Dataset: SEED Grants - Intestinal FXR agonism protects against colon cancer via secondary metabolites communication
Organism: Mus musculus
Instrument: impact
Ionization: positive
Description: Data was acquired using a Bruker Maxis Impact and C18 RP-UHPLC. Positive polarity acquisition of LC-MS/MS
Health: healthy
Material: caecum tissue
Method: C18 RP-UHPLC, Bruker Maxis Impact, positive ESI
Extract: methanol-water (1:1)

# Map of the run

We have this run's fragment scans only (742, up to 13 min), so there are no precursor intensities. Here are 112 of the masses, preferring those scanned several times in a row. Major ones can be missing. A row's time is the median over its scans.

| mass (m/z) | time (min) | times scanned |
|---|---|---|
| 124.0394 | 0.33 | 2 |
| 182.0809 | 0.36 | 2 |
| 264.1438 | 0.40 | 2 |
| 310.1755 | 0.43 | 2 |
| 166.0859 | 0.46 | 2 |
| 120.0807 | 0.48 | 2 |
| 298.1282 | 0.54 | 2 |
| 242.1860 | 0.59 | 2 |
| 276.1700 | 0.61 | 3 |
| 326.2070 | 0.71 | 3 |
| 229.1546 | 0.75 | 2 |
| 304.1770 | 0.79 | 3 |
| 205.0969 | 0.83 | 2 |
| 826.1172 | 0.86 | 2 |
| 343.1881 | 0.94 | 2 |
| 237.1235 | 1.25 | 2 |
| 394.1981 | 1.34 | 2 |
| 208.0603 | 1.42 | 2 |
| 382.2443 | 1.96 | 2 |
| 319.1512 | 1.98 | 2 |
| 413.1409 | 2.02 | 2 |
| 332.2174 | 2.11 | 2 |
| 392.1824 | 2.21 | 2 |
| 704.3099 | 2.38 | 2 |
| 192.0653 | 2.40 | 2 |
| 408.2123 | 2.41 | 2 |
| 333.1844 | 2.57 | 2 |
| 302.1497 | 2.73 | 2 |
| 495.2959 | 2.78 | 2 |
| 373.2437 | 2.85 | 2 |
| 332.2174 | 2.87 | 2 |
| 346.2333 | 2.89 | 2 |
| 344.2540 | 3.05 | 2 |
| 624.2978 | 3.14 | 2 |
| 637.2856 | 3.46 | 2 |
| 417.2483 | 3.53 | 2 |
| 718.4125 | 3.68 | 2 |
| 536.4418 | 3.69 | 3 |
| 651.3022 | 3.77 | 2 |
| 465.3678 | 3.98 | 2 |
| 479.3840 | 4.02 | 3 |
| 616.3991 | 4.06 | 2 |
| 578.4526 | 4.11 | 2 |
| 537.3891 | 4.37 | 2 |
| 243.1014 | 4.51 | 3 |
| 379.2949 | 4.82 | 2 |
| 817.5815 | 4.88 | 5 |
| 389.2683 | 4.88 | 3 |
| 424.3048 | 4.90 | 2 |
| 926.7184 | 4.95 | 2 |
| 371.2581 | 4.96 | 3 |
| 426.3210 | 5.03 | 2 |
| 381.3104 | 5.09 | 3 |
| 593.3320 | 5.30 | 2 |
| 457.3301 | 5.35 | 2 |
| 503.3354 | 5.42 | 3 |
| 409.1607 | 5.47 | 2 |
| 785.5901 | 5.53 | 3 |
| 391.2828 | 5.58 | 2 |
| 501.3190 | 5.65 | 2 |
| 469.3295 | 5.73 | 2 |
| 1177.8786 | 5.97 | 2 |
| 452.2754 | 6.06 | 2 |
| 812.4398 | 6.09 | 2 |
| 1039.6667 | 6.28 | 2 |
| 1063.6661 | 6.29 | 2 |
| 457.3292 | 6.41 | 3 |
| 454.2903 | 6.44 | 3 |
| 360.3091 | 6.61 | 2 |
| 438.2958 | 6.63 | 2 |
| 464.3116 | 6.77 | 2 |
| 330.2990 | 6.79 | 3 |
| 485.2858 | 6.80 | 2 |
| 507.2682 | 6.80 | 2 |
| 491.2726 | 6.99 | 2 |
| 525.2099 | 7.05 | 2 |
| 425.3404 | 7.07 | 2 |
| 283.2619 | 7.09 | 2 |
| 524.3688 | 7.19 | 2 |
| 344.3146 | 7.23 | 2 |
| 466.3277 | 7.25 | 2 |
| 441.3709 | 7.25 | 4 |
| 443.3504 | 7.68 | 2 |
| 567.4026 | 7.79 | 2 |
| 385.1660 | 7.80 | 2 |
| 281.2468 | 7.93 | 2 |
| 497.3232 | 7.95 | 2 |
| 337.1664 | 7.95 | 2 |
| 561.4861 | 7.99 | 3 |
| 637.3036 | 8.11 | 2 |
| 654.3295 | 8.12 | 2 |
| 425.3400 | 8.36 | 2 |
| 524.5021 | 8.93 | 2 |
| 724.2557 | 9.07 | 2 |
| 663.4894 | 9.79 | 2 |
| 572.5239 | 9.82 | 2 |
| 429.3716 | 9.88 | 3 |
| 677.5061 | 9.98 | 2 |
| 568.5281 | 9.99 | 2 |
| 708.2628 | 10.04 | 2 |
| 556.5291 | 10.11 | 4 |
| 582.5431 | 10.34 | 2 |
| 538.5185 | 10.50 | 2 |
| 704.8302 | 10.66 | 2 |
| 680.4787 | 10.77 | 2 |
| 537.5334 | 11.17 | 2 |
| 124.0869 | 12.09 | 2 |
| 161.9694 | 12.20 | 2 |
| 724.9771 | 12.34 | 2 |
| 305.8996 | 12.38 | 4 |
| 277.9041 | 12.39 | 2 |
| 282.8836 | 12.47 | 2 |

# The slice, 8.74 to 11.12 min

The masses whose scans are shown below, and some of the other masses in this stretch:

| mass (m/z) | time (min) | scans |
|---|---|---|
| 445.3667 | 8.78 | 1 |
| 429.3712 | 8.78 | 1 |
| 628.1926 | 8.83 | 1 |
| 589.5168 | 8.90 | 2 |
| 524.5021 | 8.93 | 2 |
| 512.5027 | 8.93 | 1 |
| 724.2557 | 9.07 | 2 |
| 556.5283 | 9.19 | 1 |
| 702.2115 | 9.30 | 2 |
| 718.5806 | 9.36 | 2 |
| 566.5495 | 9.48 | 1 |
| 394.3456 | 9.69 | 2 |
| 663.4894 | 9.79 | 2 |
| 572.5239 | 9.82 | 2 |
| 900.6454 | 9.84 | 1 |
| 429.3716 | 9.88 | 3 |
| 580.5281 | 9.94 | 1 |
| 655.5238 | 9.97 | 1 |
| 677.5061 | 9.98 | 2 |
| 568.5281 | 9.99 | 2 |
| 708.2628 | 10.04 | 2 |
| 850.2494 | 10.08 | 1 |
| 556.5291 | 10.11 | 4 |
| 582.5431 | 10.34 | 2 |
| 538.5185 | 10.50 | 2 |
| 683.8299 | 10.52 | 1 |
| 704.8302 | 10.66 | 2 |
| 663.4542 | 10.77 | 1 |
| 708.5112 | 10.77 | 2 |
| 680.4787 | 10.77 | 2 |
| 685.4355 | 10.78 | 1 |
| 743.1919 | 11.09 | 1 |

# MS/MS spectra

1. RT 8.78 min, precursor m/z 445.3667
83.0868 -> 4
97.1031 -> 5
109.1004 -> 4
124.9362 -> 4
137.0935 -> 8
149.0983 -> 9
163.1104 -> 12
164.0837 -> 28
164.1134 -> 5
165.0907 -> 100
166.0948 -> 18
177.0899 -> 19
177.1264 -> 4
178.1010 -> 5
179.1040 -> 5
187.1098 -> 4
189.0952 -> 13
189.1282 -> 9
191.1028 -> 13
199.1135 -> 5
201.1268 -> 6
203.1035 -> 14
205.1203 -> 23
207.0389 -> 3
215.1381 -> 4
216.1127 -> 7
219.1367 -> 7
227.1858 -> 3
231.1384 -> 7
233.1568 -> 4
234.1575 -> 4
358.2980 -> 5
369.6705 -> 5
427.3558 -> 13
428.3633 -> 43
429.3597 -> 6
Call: Ion formula C29H49O3+; adduct and structure open. (p = 1.00). Class: Prenol lipids.
Peak formulas, by exact mass:
m/z 163.1104 C11H15O+
m/z 165.0907 C10H13O2+
m/z 177.0899 C11H13O2+
m/z 177.1264 C12H17O+
m/z 189.1282 C13H17O+
m/z 201.1268 C14H17O+
m/z 205.1203 C13H17O2+
m/z 219.1367 C14H19O2+
m/z 231.1384 C15H19O2+
m/z 427.3558 C29H47O2+

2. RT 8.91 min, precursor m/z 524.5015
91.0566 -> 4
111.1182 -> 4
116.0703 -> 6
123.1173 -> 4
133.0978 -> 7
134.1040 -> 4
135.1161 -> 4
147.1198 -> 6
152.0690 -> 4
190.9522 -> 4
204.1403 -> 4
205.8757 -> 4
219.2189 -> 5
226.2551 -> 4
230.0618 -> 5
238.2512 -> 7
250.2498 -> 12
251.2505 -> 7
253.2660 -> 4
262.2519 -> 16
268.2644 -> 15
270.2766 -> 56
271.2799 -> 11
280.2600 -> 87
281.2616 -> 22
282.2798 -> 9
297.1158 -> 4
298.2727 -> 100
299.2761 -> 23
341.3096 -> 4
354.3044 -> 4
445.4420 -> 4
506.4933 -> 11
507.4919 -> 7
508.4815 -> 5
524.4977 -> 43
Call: Likely the lipid Cer 33:1;O2 (C33H65NO3, [M+H]+). (p = 0.76).
Peak formulas, by exact mass:
m/z 116.0703 C5H10NO2+
m/z 123.1173 C9H15+
m/z 135.1161 C10H15+
m/z 238.2512 C16H32N+
m/z 262.2519 C18H32N+
m/z 268.2644 C17H34NO+
m/z 270.2766 C17H36NO+
m/z 282.2798 C18H36NO+
m/z 298.2727 C18H36NO2+
m/z 506.4933 C33H64NO2+
m/z 524.4977 C33H66NO3+ (precursor)

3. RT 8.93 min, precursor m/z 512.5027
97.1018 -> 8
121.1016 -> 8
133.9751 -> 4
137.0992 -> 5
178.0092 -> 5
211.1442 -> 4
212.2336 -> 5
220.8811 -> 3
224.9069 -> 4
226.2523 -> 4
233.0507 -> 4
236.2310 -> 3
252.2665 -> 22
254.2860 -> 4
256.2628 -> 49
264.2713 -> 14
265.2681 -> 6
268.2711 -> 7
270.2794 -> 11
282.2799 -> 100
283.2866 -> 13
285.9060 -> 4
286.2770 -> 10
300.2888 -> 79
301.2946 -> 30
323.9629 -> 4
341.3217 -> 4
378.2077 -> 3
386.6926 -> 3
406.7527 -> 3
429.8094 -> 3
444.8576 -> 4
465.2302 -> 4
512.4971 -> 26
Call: Ion formula C32H66NO3+; adduct and structure open. (p = 0.98).
Peak formulas, by exact mass:
m/z 97.1018 C7H13+
m/z 121.1016 C9H13+
m/z 252.2665 C17H34N+
m/z 256.2628 C16H34NO+
m/z 270.2794 C17H36NO+
m/z 282.2799 C18H36NO+
m/z 300.2888 C18H38NO2+
m/z 512.4971 C32H66NO3+ (precursor)

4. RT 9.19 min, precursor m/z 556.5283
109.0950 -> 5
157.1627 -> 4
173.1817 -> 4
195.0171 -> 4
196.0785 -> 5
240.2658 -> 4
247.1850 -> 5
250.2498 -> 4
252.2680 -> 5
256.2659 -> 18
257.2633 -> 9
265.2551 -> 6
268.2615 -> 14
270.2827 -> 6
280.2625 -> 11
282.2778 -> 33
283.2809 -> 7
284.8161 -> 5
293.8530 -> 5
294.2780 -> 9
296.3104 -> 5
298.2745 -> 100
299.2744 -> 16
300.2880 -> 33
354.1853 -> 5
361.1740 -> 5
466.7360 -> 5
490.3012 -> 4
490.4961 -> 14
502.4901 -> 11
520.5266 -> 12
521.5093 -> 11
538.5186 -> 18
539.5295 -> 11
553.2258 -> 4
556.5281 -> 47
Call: Tentatively the lipid Cer 34:0;O3 (C34H69NO4, [M+H]+). (p = 0.67).
Peak formulas, by exact mass:
m/z 252.2680 C17H34N+
m/z 268.2615 C17H34NO+
m/z 280.2625 C18H34NO+
m/z 282.2778 C18H36NO+
m/z 294.2780 C19H36NO+
m/z 298.2745 C18H36NO2+
m/z 299.2744 C22H35+
m/z 300.2880 C18H38NO2+
m/z 490.4961 C33H64NO+
m/z 538.5186 C34H68NO3+
m/z 556.5281 C34H70NO4+ (precursor)

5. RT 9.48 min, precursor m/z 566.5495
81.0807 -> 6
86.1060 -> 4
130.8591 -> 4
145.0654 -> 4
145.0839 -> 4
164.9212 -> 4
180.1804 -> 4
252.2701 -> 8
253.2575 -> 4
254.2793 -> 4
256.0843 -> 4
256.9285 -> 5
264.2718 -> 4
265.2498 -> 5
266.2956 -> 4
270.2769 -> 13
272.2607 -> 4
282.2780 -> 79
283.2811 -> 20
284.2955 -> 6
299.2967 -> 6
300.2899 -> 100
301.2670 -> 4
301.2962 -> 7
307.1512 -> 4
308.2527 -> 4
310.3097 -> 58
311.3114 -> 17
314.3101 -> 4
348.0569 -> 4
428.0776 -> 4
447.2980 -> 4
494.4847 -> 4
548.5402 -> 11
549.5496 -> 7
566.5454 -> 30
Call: Ion formula C36H72NO3+; adduct and structure open. (p = 1.00).
Peak formulas, by exact mass:
m/z 252.2701 C17H34N+
m/z 270.2769 C17H36NO+
m/z 282.2780 C18H36NO+
m/z 284.2955 C18H38NO+
m/z 300.2899 C18H38NO2+
m/z 310.3097 C20H40NO+
m/z 548.5402 C36H70NO2+
m/z 566.5454 C36H72NO3+ (precursor)

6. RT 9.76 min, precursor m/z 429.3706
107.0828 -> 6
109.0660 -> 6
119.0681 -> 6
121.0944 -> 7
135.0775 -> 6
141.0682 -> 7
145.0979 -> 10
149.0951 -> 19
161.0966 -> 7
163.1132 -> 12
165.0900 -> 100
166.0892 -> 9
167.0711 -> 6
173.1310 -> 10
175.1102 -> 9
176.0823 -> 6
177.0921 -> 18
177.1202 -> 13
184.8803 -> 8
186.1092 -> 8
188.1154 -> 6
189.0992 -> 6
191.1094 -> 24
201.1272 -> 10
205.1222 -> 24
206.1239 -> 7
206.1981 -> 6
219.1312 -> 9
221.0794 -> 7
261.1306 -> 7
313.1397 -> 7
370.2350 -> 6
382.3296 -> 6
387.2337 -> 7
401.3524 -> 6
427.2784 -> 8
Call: Ion formula C29H49O2+; adduct and structure open. (p = 0.97).
Peak formulas, by exact mass:
m/z 149.0951 C10H13O+
m/z 161.0966 C11H13O+
m/z 165.0900 C10H13O2+
m/z 173.1310 C13H17+
m/z 175.1102 C12H15O+
m/z 201.1272 C14H17O+
m/z 205.1222 C13H17O2+

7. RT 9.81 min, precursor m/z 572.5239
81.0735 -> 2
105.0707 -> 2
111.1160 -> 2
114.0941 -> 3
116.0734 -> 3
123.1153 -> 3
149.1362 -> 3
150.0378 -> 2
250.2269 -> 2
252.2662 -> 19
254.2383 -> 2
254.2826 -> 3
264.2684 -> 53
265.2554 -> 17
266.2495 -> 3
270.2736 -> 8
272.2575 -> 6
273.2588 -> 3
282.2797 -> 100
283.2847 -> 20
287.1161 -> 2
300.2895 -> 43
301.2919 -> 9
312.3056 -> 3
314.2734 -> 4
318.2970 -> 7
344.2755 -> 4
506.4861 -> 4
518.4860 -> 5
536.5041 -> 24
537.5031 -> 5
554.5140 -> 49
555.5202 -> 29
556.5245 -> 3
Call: C34H70NO5+; most likely C34H69NO5 as [M+H]+. No structure assigned. (p = 0.98).
Peak formulas, by exact mass:
m/z 252.2662 C17H34N+
m/z 264.2684 C18H34N+
m/z 272.2575 C16H34NO2+
m/z 282.2797 C18H36NO+
m/z 300.2895 C18H38NO2+
m/z 318.2970 C18H40NO3+
m/z 536.5041 C34H66NO3+
m/z 554.5140 C34H68NO4+

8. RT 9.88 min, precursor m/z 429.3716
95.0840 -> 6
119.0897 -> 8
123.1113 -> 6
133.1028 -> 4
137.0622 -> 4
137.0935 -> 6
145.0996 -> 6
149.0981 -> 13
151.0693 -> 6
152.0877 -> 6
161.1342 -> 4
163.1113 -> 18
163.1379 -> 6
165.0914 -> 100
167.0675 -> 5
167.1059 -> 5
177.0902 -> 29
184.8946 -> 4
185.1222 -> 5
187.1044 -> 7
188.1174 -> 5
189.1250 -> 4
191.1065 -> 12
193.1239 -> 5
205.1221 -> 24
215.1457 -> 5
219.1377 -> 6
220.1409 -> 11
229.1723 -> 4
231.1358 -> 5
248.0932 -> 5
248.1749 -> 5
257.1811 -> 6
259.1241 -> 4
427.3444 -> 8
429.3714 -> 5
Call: Ion formula C29H49O2+; adduct and structure open. (p = 0.99).
Peak formulas, by exact mass:
m/z 145.0996 C11H13+
m/z 163.1113 C11H15O+
m/z 165.0914 C10H13O2+
m/z 167.1059 C10H15O2+
m/z 177.0902 C11H13O2+
m/z 191.1065 C12H15O2+
m/z 205.1221 C13H17O2+
m/z 219.1377 C14H19O2+
m/z 231.1358 C15H19O2+
m/z 429.3714 C29H49O2+ (precursor)

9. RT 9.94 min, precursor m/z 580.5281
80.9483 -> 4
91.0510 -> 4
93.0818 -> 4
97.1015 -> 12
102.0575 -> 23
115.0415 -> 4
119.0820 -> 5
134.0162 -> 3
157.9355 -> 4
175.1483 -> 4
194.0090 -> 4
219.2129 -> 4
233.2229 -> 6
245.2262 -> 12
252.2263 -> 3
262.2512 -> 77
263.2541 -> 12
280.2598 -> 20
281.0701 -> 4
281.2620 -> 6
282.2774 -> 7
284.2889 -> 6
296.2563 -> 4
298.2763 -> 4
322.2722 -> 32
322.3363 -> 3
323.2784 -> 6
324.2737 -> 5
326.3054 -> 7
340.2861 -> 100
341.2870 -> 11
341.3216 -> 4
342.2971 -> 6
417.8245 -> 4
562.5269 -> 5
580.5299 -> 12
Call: Tentative formulas, best first: C36H70NO4+ 0.75. Under C36H70NO4+: assigned product ions: 342.2971 C20H40NO3+, 340.2861 C20H38NO3+, 326.3054 C20H40NO2+, 322.2722 C20H36NO2+, 282.2774 C18H36NO+, 262.2512 C18H32N+, 245.2262 C18H29+, 97.1015 C7H13+.

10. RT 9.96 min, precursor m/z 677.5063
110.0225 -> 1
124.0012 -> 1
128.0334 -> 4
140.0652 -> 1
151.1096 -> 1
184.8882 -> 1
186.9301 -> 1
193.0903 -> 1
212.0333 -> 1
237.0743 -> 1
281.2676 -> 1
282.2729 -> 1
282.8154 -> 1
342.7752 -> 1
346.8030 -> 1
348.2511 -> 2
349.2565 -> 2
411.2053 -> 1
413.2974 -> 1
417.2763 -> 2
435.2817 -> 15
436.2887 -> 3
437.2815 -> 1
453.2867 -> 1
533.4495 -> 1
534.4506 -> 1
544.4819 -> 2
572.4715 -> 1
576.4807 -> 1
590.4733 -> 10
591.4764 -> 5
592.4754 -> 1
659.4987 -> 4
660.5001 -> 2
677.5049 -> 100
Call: C37H70N2NaO7+; most likely C37H70N2O7 as [M+Na]+. No structure assigned. (p = 0.96). Class: Carboxylic acids and derivatives.
Peak formulas, by exact mass:
m/z 110.0225 C5H4NO2+
m/z 124.0012 C3H3NNaO3+
m/z 128.0334 C5H6NO3+
m/z 349.2565 C18H37O6+
m/z 435.2817 C22H40N2NaO5+
m/z 453.2867 C25H41O7+
m/z 659.4987 C37H68N2NaO6+
m/z 677.5049 C37H70N2NaO7+ (precursor)
Chance of each structure for C37H70N2O7 [M+Na]+:
0.48 CC(C)CCCCCCCCCCCC(=O)OC(CCCCCCCCCCCC(C)C)CC(=O)NCC(=O)NC(CO)C(=O)O
0.07 NAGlySer 15:0/17:0, CCCCCCCCCCCCCCC(=O)OC(CCCCCCCC)CCCCCCCC(=O)NCC(=O)NC(CO)C(=O)O
0.05 CCCC(C)CCCCCCCCCC(CC(=O)NCC(=O)NC(CO)C(=O)O)OC(=O)CCCCCCCCCCCC(C)C
0.40 other

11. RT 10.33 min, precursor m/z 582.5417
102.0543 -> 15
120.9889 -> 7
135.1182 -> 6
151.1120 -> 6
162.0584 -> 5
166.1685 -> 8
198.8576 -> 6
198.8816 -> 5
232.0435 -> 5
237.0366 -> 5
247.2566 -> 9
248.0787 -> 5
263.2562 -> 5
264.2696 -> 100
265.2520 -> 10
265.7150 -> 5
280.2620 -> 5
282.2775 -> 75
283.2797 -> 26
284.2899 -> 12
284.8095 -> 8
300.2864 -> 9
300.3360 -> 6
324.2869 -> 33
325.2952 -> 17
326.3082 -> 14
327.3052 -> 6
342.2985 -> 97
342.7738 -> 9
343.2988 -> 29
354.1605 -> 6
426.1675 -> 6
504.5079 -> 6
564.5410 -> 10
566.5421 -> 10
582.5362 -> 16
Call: Tentatively the lipid Cer 36:1;O3 (C36H71NO4, [M+H]+). (p = 0.58).
Peak formulas, by exact mass:
m/z 102.0543 C4H8NO2+
m/z 151.1120 C10H15O+
m/z 264.2696 C18H34N+
m/z 265.2520 C18H33O+
m/z 280.2620 C18H34NO+
m/z 282.2775 C18H36NO+
m/z 324.2869 C20H38NO2+
m/z 342.2985 C20H40NO3+

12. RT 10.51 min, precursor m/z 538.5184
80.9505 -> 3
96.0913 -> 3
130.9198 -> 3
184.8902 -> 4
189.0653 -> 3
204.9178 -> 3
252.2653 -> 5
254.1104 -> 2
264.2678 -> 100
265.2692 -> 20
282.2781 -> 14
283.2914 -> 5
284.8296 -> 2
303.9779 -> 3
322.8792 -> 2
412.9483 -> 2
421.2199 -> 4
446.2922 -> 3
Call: Fragments are those of a ceramide. Mass fits Cer 18:1;O2/16:0, C34H67NO3, as [M+H]+. Double-bond positions are not determined.
Peak formulas, by exact mass:
m/z 264.2678 C18H34N+
m/z 282.2781 C18H36NO+

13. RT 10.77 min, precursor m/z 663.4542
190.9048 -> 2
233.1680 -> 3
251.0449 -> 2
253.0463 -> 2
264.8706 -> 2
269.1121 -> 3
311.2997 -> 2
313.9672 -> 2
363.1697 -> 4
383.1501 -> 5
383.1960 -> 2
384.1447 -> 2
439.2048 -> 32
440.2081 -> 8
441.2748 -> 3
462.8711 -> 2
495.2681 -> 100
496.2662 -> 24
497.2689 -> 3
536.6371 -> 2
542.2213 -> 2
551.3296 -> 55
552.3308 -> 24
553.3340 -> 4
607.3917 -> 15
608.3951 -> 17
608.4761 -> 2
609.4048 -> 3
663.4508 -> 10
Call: [M+H]+, C42H63O4P, CC(C)(C)c1ccc(OP(=O)(Oc2ccc(C(C)(C)C)cc2C(C)(C)C)Oc2ccc(C(C)(C)C)cc2C(C)(C)C)c(C(C)(C)C)c1, Tris(2,4-di-tert-butylphenyl)phosphate [level 2]. Compound class: Organic acids and derivatives / Organic phosphoric acids and derivatives.
Peak formulas, by exact mass:
m/z 439.2048 C26H32O4P+
m/z 495.2681 C30H40O4P+
m/z 551.3296 C34H48O4P+
m/z 607.3917 C38H56O4P+
m/z 663.4508 C42H64O4P+ (precursor)

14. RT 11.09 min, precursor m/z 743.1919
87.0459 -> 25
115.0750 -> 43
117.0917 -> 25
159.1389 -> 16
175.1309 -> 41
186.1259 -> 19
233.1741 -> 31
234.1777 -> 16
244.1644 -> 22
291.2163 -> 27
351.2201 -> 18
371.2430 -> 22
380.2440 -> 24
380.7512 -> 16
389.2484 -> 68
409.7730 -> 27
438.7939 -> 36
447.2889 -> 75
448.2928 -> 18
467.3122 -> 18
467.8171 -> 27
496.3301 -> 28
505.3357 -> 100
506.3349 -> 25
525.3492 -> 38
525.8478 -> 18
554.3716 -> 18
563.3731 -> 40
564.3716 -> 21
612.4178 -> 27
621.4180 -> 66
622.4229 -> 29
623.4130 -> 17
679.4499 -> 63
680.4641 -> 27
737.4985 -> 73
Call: Small ions: 159.1389 C9H19O2+, 117.0917 C6H13O2+.

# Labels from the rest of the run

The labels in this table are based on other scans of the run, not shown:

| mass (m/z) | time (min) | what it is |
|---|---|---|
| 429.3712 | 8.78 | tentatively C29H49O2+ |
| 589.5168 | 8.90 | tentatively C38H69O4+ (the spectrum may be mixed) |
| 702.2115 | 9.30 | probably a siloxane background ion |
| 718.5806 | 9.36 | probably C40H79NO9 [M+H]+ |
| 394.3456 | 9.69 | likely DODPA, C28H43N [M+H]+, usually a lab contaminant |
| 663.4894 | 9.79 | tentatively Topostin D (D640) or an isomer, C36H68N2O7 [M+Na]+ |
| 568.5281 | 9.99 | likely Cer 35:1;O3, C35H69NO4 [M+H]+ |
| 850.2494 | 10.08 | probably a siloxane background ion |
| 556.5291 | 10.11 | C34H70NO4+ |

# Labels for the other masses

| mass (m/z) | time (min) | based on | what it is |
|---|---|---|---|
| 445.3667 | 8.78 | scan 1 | C29H49O3+ |
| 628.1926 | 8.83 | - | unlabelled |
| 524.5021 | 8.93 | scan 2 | likely Cer 33:1;O2, C33H65NO3 [M+H]+ |
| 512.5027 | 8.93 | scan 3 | C32H66NO3+ |
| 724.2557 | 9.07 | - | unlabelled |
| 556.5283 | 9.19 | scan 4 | tentatively Cer 34:0;O3, C34H69NO4 [M+H]+ |
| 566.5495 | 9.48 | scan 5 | C36H72NO3+ |
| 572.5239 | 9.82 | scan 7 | probably C34H69NO5 [M+H]+ |
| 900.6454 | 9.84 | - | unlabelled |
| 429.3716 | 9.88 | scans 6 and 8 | C29H49O2+ |
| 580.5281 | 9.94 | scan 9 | unlabelled |
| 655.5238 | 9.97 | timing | probably [M+H]+ of the molecule that gives 677.5061 (C37H70N2O7) |
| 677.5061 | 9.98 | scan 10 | probably C37H70N2O7 [M+Na]+ |
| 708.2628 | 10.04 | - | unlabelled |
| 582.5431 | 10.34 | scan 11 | tentatively Cer 36:1;O3, C36H71NO4 [M+H]+ |
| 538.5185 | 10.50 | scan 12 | Cer 18:1;O2/16:0, C34H67NO3 [M+H]+ |
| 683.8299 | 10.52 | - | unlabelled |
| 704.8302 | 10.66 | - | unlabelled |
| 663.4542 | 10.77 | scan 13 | putatively Tris(2,4-di-tert-butylphenyl)phosphate, C42H63O4P [M+H]+, usually a lab contaminant |
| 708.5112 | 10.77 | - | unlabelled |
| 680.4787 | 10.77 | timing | probably [M+NH4]+ of the molecule that gives 663.4542 (putatively Tris(2,4-di-tert-butylphenyl)phosphate), usually a lab contaminant |
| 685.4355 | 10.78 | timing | probably [M+Na]+ of the molecule that gives 663.4542 (putatively Tris(2,4-di-tert-butylphenyl)phosphate), usually a lab contaminant |
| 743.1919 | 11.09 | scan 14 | unlabelled |

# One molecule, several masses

- At 9.98 min, 2 masses probably come from one molecule, C37H70N2O7: 677.5061 [M+Na]+ and 655.5238 [M+H]+.
- At 10.77 min, 3 masses probably come from one molecule, putatively Tris(2,4-di-tert-butylphenyl)phosphate (C42H63O4P), usually a lab contaminant: 663.4542 [M+H]+, 685.4355 [M+Na]+ and 680.4787 [M+NH4]+.